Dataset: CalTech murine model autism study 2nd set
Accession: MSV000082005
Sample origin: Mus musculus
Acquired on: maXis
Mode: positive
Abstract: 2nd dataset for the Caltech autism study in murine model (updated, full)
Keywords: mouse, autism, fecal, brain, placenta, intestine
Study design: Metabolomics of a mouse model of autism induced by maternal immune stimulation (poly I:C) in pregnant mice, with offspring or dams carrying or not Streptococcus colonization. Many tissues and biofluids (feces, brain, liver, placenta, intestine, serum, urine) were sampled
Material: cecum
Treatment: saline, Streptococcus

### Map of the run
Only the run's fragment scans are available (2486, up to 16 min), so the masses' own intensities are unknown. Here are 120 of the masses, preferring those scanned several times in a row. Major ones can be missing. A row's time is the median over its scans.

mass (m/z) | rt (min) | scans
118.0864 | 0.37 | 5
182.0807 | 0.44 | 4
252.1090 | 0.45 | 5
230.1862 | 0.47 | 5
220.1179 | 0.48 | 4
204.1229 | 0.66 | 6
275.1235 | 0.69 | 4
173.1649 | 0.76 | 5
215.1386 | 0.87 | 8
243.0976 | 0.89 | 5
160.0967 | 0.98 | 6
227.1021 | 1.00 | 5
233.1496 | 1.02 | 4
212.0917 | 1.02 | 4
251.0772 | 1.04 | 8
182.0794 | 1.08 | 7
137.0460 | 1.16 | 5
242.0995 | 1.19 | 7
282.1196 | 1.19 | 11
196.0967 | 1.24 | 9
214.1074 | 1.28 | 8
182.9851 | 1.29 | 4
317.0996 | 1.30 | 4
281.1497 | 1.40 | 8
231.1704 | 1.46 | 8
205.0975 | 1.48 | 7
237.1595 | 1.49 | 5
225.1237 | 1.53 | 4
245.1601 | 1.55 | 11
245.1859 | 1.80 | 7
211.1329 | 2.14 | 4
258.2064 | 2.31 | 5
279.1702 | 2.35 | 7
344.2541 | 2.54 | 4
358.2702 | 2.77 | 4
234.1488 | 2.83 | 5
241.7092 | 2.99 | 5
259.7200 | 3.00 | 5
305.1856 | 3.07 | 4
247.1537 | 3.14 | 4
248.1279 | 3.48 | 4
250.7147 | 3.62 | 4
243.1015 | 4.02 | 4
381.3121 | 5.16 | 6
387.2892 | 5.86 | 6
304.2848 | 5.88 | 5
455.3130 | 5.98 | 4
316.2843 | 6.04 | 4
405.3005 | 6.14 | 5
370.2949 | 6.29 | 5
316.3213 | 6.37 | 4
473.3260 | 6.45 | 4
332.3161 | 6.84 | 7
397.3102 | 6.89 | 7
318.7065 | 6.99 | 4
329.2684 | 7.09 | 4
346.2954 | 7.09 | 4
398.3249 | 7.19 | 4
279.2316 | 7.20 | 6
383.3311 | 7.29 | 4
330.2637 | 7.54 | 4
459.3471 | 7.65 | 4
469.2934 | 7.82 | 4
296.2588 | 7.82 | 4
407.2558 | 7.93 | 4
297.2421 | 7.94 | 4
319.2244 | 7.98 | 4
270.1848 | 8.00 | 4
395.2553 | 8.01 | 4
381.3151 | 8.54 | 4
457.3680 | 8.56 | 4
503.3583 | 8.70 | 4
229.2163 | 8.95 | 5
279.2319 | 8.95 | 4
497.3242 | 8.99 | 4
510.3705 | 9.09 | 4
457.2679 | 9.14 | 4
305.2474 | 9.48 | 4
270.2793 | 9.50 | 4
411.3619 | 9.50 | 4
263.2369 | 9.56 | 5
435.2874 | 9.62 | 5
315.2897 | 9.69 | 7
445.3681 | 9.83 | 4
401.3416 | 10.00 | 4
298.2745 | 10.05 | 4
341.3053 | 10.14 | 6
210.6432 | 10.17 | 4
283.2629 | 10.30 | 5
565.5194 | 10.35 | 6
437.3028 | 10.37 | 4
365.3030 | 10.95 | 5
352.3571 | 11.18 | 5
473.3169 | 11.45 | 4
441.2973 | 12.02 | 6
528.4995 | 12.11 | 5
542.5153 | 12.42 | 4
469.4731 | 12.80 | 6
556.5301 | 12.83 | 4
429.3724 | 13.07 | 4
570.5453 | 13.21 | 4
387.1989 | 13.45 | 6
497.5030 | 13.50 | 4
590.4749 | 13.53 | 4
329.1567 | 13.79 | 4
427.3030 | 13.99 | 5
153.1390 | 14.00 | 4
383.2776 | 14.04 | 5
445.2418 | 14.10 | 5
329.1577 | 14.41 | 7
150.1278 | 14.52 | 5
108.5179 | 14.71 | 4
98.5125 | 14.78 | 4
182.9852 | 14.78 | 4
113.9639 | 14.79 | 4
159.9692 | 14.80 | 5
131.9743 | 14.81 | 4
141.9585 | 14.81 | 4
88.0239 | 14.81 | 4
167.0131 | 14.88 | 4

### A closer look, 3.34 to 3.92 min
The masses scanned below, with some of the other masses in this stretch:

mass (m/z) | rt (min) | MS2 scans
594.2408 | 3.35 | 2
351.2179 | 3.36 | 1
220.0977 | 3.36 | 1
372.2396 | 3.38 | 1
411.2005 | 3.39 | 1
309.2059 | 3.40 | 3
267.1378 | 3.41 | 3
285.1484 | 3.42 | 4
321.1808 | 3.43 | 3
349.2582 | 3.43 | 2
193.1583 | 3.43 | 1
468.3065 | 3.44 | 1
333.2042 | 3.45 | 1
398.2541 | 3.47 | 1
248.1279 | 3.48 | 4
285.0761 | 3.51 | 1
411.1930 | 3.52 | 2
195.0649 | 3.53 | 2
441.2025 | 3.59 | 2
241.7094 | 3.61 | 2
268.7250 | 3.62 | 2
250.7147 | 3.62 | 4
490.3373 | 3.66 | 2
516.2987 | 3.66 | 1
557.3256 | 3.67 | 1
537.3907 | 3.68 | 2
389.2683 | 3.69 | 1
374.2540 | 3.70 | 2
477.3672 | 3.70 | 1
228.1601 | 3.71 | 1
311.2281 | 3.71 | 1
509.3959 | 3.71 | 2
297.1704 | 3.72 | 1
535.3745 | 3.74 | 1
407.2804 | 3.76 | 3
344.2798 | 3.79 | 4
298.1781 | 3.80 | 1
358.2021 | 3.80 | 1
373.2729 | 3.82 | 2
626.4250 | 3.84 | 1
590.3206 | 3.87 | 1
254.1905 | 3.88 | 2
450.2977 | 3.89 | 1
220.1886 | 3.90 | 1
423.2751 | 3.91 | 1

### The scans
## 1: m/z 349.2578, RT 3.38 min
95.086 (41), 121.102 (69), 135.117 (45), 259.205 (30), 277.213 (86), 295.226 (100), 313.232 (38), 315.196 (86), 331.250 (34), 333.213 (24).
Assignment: Precursor loses 3 H2O to 295.226. Small ions: 135.117 C10H15+, 121.102 C9H13+, 95.086 C7H11+.

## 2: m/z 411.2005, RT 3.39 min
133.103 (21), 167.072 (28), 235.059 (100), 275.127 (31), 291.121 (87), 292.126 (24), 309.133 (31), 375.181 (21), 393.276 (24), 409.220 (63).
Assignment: Precursor loses 2 H2O to 375.181.

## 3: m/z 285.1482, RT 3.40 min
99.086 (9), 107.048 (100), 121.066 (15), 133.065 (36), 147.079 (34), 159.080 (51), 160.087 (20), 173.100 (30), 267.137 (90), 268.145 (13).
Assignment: The ion is C18H21O3+.
Peak formulas, by exact mass:
107.048: C7H7O+ (loss of C11H14O2)
121.066: C8H9O+ (loss of C10H12O2)
133.065: C9H9O+ (loss of C9H12O2)
159.080: C11H11O+ (loss of C7H10O2)
267.137: C18H19O2+ (loss of H2O)
268.145: C18H20O2+•

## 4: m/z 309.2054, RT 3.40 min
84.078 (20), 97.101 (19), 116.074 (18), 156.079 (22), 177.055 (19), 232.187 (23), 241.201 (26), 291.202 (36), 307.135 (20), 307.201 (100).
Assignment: Tentative composition C18H29O4+. This scan alone may not settle the call. Some main peaks are unassigned, so the spectrum may be mixed.

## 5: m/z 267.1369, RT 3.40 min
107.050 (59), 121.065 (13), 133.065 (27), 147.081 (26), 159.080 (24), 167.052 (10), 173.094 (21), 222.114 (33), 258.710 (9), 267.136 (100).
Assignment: Tentative composition C18H19O2+.
Peak formulas, by exact mass:
107.050: C7H7O+ (loss of C11H12O)
121.065: C8H9O+ (loss of C10H10O)
133.065: C9H9O+ (loss of C9H10O)
147.081: C10H11O+ (loss of C8H8O)
159.080: C11H11O+ (loss of C7H8O)
267.136: C18H19O2+ precursor
Structure candidates for C18H22O4 [M+H-2H2O]+, most likely first:
0.19 Enterodiol, OCC(Cc1cccc(O)c1)C(CO)Cc1cccc(O)c1
0.81 not listed

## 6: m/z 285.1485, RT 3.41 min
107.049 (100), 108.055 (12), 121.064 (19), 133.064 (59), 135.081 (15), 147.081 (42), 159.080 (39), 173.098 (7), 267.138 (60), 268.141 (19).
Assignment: The ion is C18H21O3+.
Peak formulas, by exact mass:
107.049: C7H7O+ (loss of C11H14O2)
121.064: C8H9O+ (loss of C10H12O2)
133.064: C9H9O+ (loss of C9H12O2)
135.081: C9H11O+ (loss of C9H10O2)
147.081: C10H11O+ (loss of C8H10O2)
159.080: C11H11O+ (loss of C7H10O2)
267.138: C18H19O2+ (loss of H2O)

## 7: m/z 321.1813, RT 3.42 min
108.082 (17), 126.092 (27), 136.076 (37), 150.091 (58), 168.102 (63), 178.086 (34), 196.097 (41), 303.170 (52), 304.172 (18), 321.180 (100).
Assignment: Likely formula C17H24N2O4 ([M+H]+, ion C17H25N2O4+).
Peak formulas, by exact mass:
108.082: C7H10N+
126.092: C7H12NO+ (loss of C10H13NO3)
136.076: C8H10NO+ (loss of C9H15NO3)
150.091: C9H12NO+ (loss of C8H13NO3)
168.102: C9H14NO2+ (loss of C8H11NO2)
178.086: C10H12NO2+ (loss of C7H13NO2)
196.097: C10H14NO3+ (loss of C7H11NO)
303.170: C17H23N2O3+ (loss of H2O)
321.180: C17H25N2O4+ precursor

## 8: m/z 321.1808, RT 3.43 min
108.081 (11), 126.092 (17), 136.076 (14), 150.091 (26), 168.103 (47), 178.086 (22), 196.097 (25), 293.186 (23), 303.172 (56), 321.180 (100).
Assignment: Likely formula C17H24N2O4 ([M+H]+, ion C17H25N2O4+).
Peak formulas, by exact mass:
108.081: C7H10N+
126.092: C7H12NO+ (loss of C10H13NO3)
136.076: C8H10NO+ (loss of C9H15NO3)
150.091: C9H12NO+ (loss of C8H13NO3)
168.103: C9H14NO2+ (loss of C8H11NO2)
178.086: C10H12NO2+ (loss of C7H13NO2)
196.097: C10H14NO3+ (loss of C7H11NO)
293.186: C16H25N2O3+ (loss of CO)
303.172: C17H23N2O3+ (loss of H2O)
321.180: C17H25N2O4+ precursor

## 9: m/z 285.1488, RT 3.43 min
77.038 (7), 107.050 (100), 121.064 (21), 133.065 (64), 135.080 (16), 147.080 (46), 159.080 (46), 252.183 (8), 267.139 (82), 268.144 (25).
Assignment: The ion is C18H21O3+.
Peak formulas, by exact mass:
77.038: C6H5+
107.050: C7H7O+ (loss of C11H14O2)
133.065: C9H9O+ (loss of C9H12O2)
135.080: C9H11O+ (loss of C9H10O2)
147.080: C10H11O+ (loss of C8H10O2)
159.080: C11H11O+ (loss of C7H10O2)
267.139: C18H19O2+ (loss of H2O)

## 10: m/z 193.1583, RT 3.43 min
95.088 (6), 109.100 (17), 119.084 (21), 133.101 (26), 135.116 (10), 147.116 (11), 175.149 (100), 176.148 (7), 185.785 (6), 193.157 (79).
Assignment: Likely formula C13H20O ([M+H]+, ion C13H21O+). This scan alone may not settle the call.
Peak formulas, by exact mass:
119.084: C9H11+ (loss of C4H10O)
133.101: C10H13+ (loss of C3H8O)
135.116: C10H15+ (loss of C3H6O)
147.116: C11H15+ (loss of C2H6O)
175.149: C13H19+ (loss of H2O)
193.157: C13H21O+ precursor
Structure candidates for C13H20O [M+H]+, most likely first:
0.31 beta-ionone, CC(=O)C=CC1=C(C)CCCC1(C)C
0.06 Cycloionone, CC1=CC=C2C(C)(C)CCCC2(C)O1
0.05 Edulan II, CC1CC=C2C(C)(C)CC=CC2(C)O1
0.58 not listed

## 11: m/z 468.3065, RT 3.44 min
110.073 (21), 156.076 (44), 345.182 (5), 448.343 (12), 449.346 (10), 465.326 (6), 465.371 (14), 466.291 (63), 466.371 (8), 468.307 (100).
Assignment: Tentative composition C24H42N3O6+.

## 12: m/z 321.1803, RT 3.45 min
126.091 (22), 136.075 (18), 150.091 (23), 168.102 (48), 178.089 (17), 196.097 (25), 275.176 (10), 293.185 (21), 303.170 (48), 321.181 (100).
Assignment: Likely formula C17H24N2O4 ([M+H]+, ion C17H25N2O4+).
Peak formulas, by exact mass:
126.091: C7H12NO+ (loss of C10H13NO3)
150.091: C9H12NO+ (loss of C8H13NO3)
168.102: C9H14NO2+ (loss of C8H11NO2)
196.097: C10H14NO3+ (loss of C7H11NO)
275.176: C16H23N2O2+ (loss of CH2O2)
293.185: C16H25N2O3+ (loss of CO)
303.170: C17H23N2O3+ (loss of H2O)
321.181: C17H25N2O4+ precursor

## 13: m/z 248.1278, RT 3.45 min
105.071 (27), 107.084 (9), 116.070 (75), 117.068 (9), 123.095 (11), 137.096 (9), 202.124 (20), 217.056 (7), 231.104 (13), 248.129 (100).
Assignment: Likely formula C14H17NO3 ([M+H]+, ion C14H18NO3+). Class: Carboxylic acids and derivatives.
Peak formulas, by exact mass:
105.071: C8H9+ (loss of C6H9NO3)
116.070: C5H10NO2+ (loss of C9H8O)
137.096: C9H13O+ (loss of C5H5NO2)
202.124: C13H16NO+ (loss of CH2O2)
248.129: C14H18NO3+ precursor

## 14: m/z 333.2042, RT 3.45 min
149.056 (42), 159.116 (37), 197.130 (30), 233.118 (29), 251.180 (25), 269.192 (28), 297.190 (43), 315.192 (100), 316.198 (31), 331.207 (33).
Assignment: Precursor loses H2O to 315.192.

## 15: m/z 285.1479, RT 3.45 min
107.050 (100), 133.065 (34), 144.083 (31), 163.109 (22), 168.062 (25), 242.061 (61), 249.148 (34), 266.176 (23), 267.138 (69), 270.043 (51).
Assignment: Tentative composition C18H21O3+.

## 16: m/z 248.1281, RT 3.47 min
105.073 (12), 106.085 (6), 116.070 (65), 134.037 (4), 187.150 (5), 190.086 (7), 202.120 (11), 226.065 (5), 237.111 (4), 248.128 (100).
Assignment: Likely formula C14H17NO3 ([M+H]+, ion C14H18NO3+). Class: Carboxylic acids and derivatives.
Peak formulas, by exact mass:
106.085: C4H12NO2+ (loss of C10H6O)
116.070: C5H10NO2+ (loss of C9H8O)
190.086: C11H12NO2+ (loss of C3H6O)
248.128: C14H18NO3+ precursor
Structure candidates for C14H17NO3 [M+H]+, most likely first:
0.14 1-(3-phenylpropanoyl)pyrrolidine-2-carboxylic acid, O=C(O)C1CCCN1C(=O)CCc1ccccc1
0.86 not listed

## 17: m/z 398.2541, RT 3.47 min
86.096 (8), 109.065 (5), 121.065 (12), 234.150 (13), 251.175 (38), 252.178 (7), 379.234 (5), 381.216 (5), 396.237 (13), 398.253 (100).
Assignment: Small ions: 86.096 C5H12N+. Possible markers: 86.096 (leucine or isoleucine immonium).

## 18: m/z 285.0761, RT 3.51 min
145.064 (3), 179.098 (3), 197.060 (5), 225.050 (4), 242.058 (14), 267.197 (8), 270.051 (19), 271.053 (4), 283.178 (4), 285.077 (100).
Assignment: Likely formula C16H12O5 ([M+H]+, ion C16H13O5+).

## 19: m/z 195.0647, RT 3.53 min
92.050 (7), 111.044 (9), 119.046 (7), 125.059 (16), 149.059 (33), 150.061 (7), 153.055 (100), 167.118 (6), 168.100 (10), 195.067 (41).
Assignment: Likely formula C10H10O4 ([M+H]+, ion C10H11O4+). This scan alone may not settle the call.
Peak formulas, by exact mass:
111.044: C6H7O2+ (loss of C4H4O2)
125.059: C7H9O2+ (loss of C3H2O2)
153.055: C8H9O3+ (loss of C2H2O)
195.067: C10H11O4+ precursor

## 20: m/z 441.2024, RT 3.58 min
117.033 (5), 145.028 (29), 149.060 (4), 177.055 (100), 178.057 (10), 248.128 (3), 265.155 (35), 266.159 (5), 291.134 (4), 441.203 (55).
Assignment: Putatively Diferuloyl putrescine (C24H28N2O6, [M+H]+): COc1cc(C=CC(=O)NCCCCNC(=O)C=Cc2ccc(O)c(OC)c2)ccc1O. Belongs to Benzenoids > Phenols.
Peak formulas, by exact mass:
117.033: C8H5O+
145.028: C9H5O2+
149.060: C9H9O2+ (*C=Cc1ccc(O)c(OC)c1)
177.055: C10H9O3+ feruloyl acylium
248.128: C14H18NO3+ (*CCCCNC(=O)C=Cc1ccc(O)c(OC)c1)
265.155: C14H21N2O3+ (*NCCCCNC(=O)C=Cc1ccc(O)c(OC)c1)
291.134: C15H19N2O4+ (*C(=O)NCCCCNC(=O)C=Cc1ccc(O)c(OC)c1)
441.203: C24H29N2O6+ precursor

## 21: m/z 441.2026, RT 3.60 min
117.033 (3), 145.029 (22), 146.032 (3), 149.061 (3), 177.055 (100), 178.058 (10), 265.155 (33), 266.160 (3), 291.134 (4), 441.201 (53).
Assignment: Putatively Diferuloyl putrescine (C24H28N2O6, [M+H]+): COc1cc(C=CC(=O)NCCCCNC(=O)C=Cc2ccc(O)c(OC)c2)ccc1O A positional isomer or stereoisomer could give the same spectrum. Belongs to Benzenoids / Phenols.
Peak formulas, by exact mass:
117.033: C8H5O+
145.029: C9H5O2+
149.061: C9H9O2+ (*C=Cc1ccc(O)c(OC)c1)
177.055: C10H9O3+ feruloyl acylium
265.155: C14H21N2O3+ (*NCCCCNC(=O)C=Cc1ccc(O)c(OC)c1)
291.134: C15H19N2O4+ (*C(=O)NCCCCNC(=O)C=Cc1ccc(O)c(OC)c1)
441.201: C24H29N2O6+ precursor

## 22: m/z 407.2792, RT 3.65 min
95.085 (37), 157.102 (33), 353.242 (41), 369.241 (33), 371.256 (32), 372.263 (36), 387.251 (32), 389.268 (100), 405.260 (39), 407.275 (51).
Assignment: Precursor loses H2O to 389.268. Small ions: 157.102 C12H13+.

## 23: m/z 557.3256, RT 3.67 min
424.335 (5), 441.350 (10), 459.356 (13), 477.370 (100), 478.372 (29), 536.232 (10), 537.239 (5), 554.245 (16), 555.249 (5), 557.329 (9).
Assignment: Tentative composition C28H49N2O7S+.
Peak formulas, by exact mass:
441.350: C25H49N2O2S+ (loss of C3O5)
477.370: C28H49N2O4+ (loss of SO3)
557.329: C28H49N2O7S+ precursor

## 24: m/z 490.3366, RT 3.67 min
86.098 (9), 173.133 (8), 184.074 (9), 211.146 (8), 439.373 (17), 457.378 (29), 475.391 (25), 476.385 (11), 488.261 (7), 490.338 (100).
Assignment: Small ions: 173.133 C13H17+, 86.098 C5H12N+.

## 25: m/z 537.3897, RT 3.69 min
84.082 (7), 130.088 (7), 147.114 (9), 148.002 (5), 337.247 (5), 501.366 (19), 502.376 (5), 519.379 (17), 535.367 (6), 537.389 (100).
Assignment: Likely formula C30H52N2O6 ([M+H]+, ion C30H53N2O6+). Class: Steroids and steroid derivatives.
Peak formulas, by exact mass:
84.082: C5H10N+
337.247: C19H33N2O3+
501.366: C30H49N2O4+ (loss of 2 H2O)
502.376: C30H50N2O4+•
519.379: C30H51N2O5+ (loss of H2O)
537.389: C30H53N2O6+ precursor

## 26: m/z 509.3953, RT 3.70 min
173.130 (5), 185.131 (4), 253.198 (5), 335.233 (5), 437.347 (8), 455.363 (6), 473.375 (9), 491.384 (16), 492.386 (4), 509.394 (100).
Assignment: Likely formula C29H52N2O5 ([M+H]+, ion C29H53N2O5+). Class: Steroids and steroid derivatives.
Peak formulas, by exact mass:
173.130: C8H17N2O2+
335.233: C19H31N2O3+ (loss of C10H22O2)
455.363: C29H47N2O2+ (loss of 3 H2O)
473.375: C29H49N2O3+ (loss of 2 H2O)
491.384: C29H51N2O4+ (loss of H2O)
509.394: C29H53N2O5+ precursor
Structure candidates for C29H52N2O5 [M+H]+, most likely first:
0.13 CC(C(O)CC(=O)NCCCCCN)C1CCC2C3C(O)CC4CC(O)CCC4(C)C3CC(O)C12C (in silico)
0.87 not listed

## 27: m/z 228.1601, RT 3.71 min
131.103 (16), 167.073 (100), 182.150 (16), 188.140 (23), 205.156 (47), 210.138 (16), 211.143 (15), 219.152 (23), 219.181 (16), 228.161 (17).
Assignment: Tentative composition C12H22NO3+. Some main peaks are unassigned, so the spectrum may be mixed.

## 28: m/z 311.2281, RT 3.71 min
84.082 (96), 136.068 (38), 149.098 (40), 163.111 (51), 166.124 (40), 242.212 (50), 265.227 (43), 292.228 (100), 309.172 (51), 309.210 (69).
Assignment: Small ions: 84.082 C5H10N+. Possible markers: 84.082 (lysine or pipecolate immonium).

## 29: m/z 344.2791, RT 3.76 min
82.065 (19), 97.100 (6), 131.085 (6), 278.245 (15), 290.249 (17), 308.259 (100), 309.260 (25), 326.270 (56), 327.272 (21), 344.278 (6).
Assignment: The ion is C19H38NO4+.
Peak formulas, by exact mass:
82.065: C5H8N+
97.100: C7H13+
131.085: C10H11+
290.249: C19H32NO+ (loss of 3 H2O)
308.259: C19H34NO2+ (loss of 2 H2O)
326.270: C19H36NO3+ (loss of H2O)
344.278: C19H38NO4+ precursor

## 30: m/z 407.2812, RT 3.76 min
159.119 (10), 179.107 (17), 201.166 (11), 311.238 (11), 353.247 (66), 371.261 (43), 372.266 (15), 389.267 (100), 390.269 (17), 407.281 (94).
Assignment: The ion is C24H39O5+.
Peak formulas, by exact mass:
179.107: C11H15O2+
201.166: C15H21+
311.238: C22H31O+
353.247: C24H33O2+ (loss of 3 H2O)
371.261: C24H35O3+ (loss of 2 H2O)
389.267: C24H37O4+ (loss of H2O)
407.281: C24H39O5+ precursor

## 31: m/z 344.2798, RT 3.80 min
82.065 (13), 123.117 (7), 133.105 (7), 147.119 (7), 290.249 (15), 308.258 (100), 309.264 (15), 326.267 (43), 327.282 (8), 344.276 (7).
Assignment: The ion is C19H38NO4+.
Peak formulas, by exact mass:
82.065: C5H8N+
123.117: C9H15+
290.249: C19H32NO+ (loss of 3 H2O)
308.258: C19H34NO2+ (loss of 2 H2O)
326.267: C19H36NO3+ (loss of H2O)

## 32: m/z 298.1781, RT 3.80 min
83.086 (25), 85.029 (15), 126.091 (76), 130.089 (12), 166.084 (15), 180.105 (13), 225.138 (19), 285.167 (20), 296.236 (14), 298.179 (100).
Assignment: Small ions: 85.029 C4H5O2+, 83.086 C6H11+.

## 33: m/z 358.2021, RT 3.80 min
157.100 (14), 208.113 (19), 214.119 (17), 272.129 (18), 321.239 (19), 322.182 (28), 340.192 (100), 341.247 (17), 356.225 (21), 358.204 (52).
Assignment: The ion is C21H28NO4+.
Peak formulas, by exact mass:
208.113: C15H14N+ (loss of C6H14O4)
272.129: C16H18NO3+ (loss of C5H10O)
322.182: C21H24NO2+ (loss of 2 H2O)
340.192: C21H26NO3+ (loss of H2O)
358.204: C21H28NO4+ precursor

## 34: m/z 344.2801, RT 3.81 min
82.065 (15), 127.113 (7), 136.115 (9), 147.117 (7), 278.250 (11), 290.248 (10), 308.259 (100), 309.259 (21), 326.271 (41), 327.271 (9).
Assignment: The ion is C19H38NO4+.
Peak formulas, by exact mass:
82.065: C5H8N+
127.113: C8H15O+
147.117: C11H15+
278.250: C18H32NO+
290.248: C19H32NO+ (loss of 3 H2O)
308.259: C19H34NO2+ (loss of 2 H2O)
326.271: C19H36NO3+ (loss of H2O)

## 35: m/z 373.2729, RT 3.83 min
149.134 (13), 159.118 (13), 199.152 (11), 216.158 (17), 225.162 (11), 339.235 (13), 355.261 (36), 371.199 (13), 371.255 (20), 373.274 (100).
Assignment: Tentative composition C24H37O3+.

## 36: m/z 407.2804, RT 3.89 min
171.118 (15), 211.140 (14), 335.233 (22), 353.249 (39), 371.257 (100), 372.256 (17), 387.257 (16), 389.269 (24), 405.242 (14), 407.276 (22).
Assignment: The ion is C24H39O5+. Class: Steroids and steroid derivatives.
Peak formulas, by exact mass:
171.118: C13H15+
353.249: C24H33O2+ (loss of 3 H2O)
371.257: C24H35O3+ (loss of 2 H2O)
389.269: C24H37O4+ (loss of H2O)
407.276: C24H39O5+ precursor

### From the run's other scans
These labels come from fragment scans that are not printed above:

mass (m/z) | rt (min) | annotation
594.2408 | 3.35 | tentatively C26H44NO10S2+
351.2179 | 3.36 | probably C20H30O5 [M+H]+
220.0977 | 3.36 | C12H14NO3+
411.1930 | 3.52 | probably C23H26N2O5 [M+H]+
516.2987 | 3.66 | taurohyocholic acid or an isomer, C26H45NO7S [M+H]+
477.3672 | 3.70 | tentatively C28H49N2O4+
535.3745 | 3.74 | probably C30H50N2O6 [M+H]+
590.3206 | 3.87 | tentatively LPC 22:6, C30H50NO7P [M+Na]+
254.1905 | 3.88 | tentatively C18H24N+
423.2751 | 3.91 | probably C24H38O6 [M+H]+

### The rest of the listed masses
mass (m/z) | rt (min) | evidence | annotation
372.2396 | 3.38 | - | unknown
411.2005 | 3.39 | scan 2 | unknown
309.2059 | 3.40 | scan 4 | tentatively C18H29O4+ (the spectrum may be mixed)
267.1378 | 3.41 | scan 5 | tentatively C18H19O2+
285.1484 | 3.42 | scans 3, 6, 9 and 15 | C18H21O3+
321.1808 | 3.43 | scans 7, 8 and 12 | probably C17H24N2O4 [M+H]+
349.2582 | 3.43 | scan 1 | unknown
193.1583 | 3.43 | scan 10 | probably C13H20O [M+H]+
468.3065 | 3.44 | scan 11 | tentatively C24H42N3O6+
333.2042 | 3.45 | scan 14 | unknown
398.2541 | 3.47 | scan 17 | unknown
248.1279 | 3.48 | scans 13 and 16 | probably C14H17NO3 [M+H]+
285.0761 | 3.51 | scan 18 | probably C16H12O5 [M+H]+
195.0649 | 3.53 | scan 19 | probably C10H10O4 [M+H]+
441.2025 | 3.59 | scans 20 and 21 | putatively Diferuloyl putrescine, C24H28N2O6 [M+H]+
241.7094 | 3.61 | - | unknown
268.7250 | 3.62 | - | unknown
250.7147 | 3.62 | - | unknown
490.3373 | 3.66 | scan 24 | unknown
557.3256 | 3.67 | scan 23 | tentatively C28H49N2O7S+
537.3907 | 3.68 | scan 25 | probably C30H52N2O6 [M+H]+
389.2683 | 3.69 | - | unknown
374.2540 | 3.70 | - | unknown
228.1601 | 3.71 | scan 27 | tentatively C12H22NO3+ (the spectrum may be mixed)
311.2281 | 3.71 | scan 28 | unknown
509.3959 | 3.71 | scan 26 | probably C29H52N2O5 [M+H]+
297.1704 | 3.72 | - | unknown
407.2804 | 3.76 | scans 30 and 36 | C24H39O5+
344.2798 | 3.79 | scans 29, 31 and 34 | C19H38NO4+
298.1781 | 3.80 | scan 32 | unknown
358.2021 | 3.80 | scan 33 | C21H28NO4+
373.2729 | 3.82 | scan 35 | tentatively C24H37O3+
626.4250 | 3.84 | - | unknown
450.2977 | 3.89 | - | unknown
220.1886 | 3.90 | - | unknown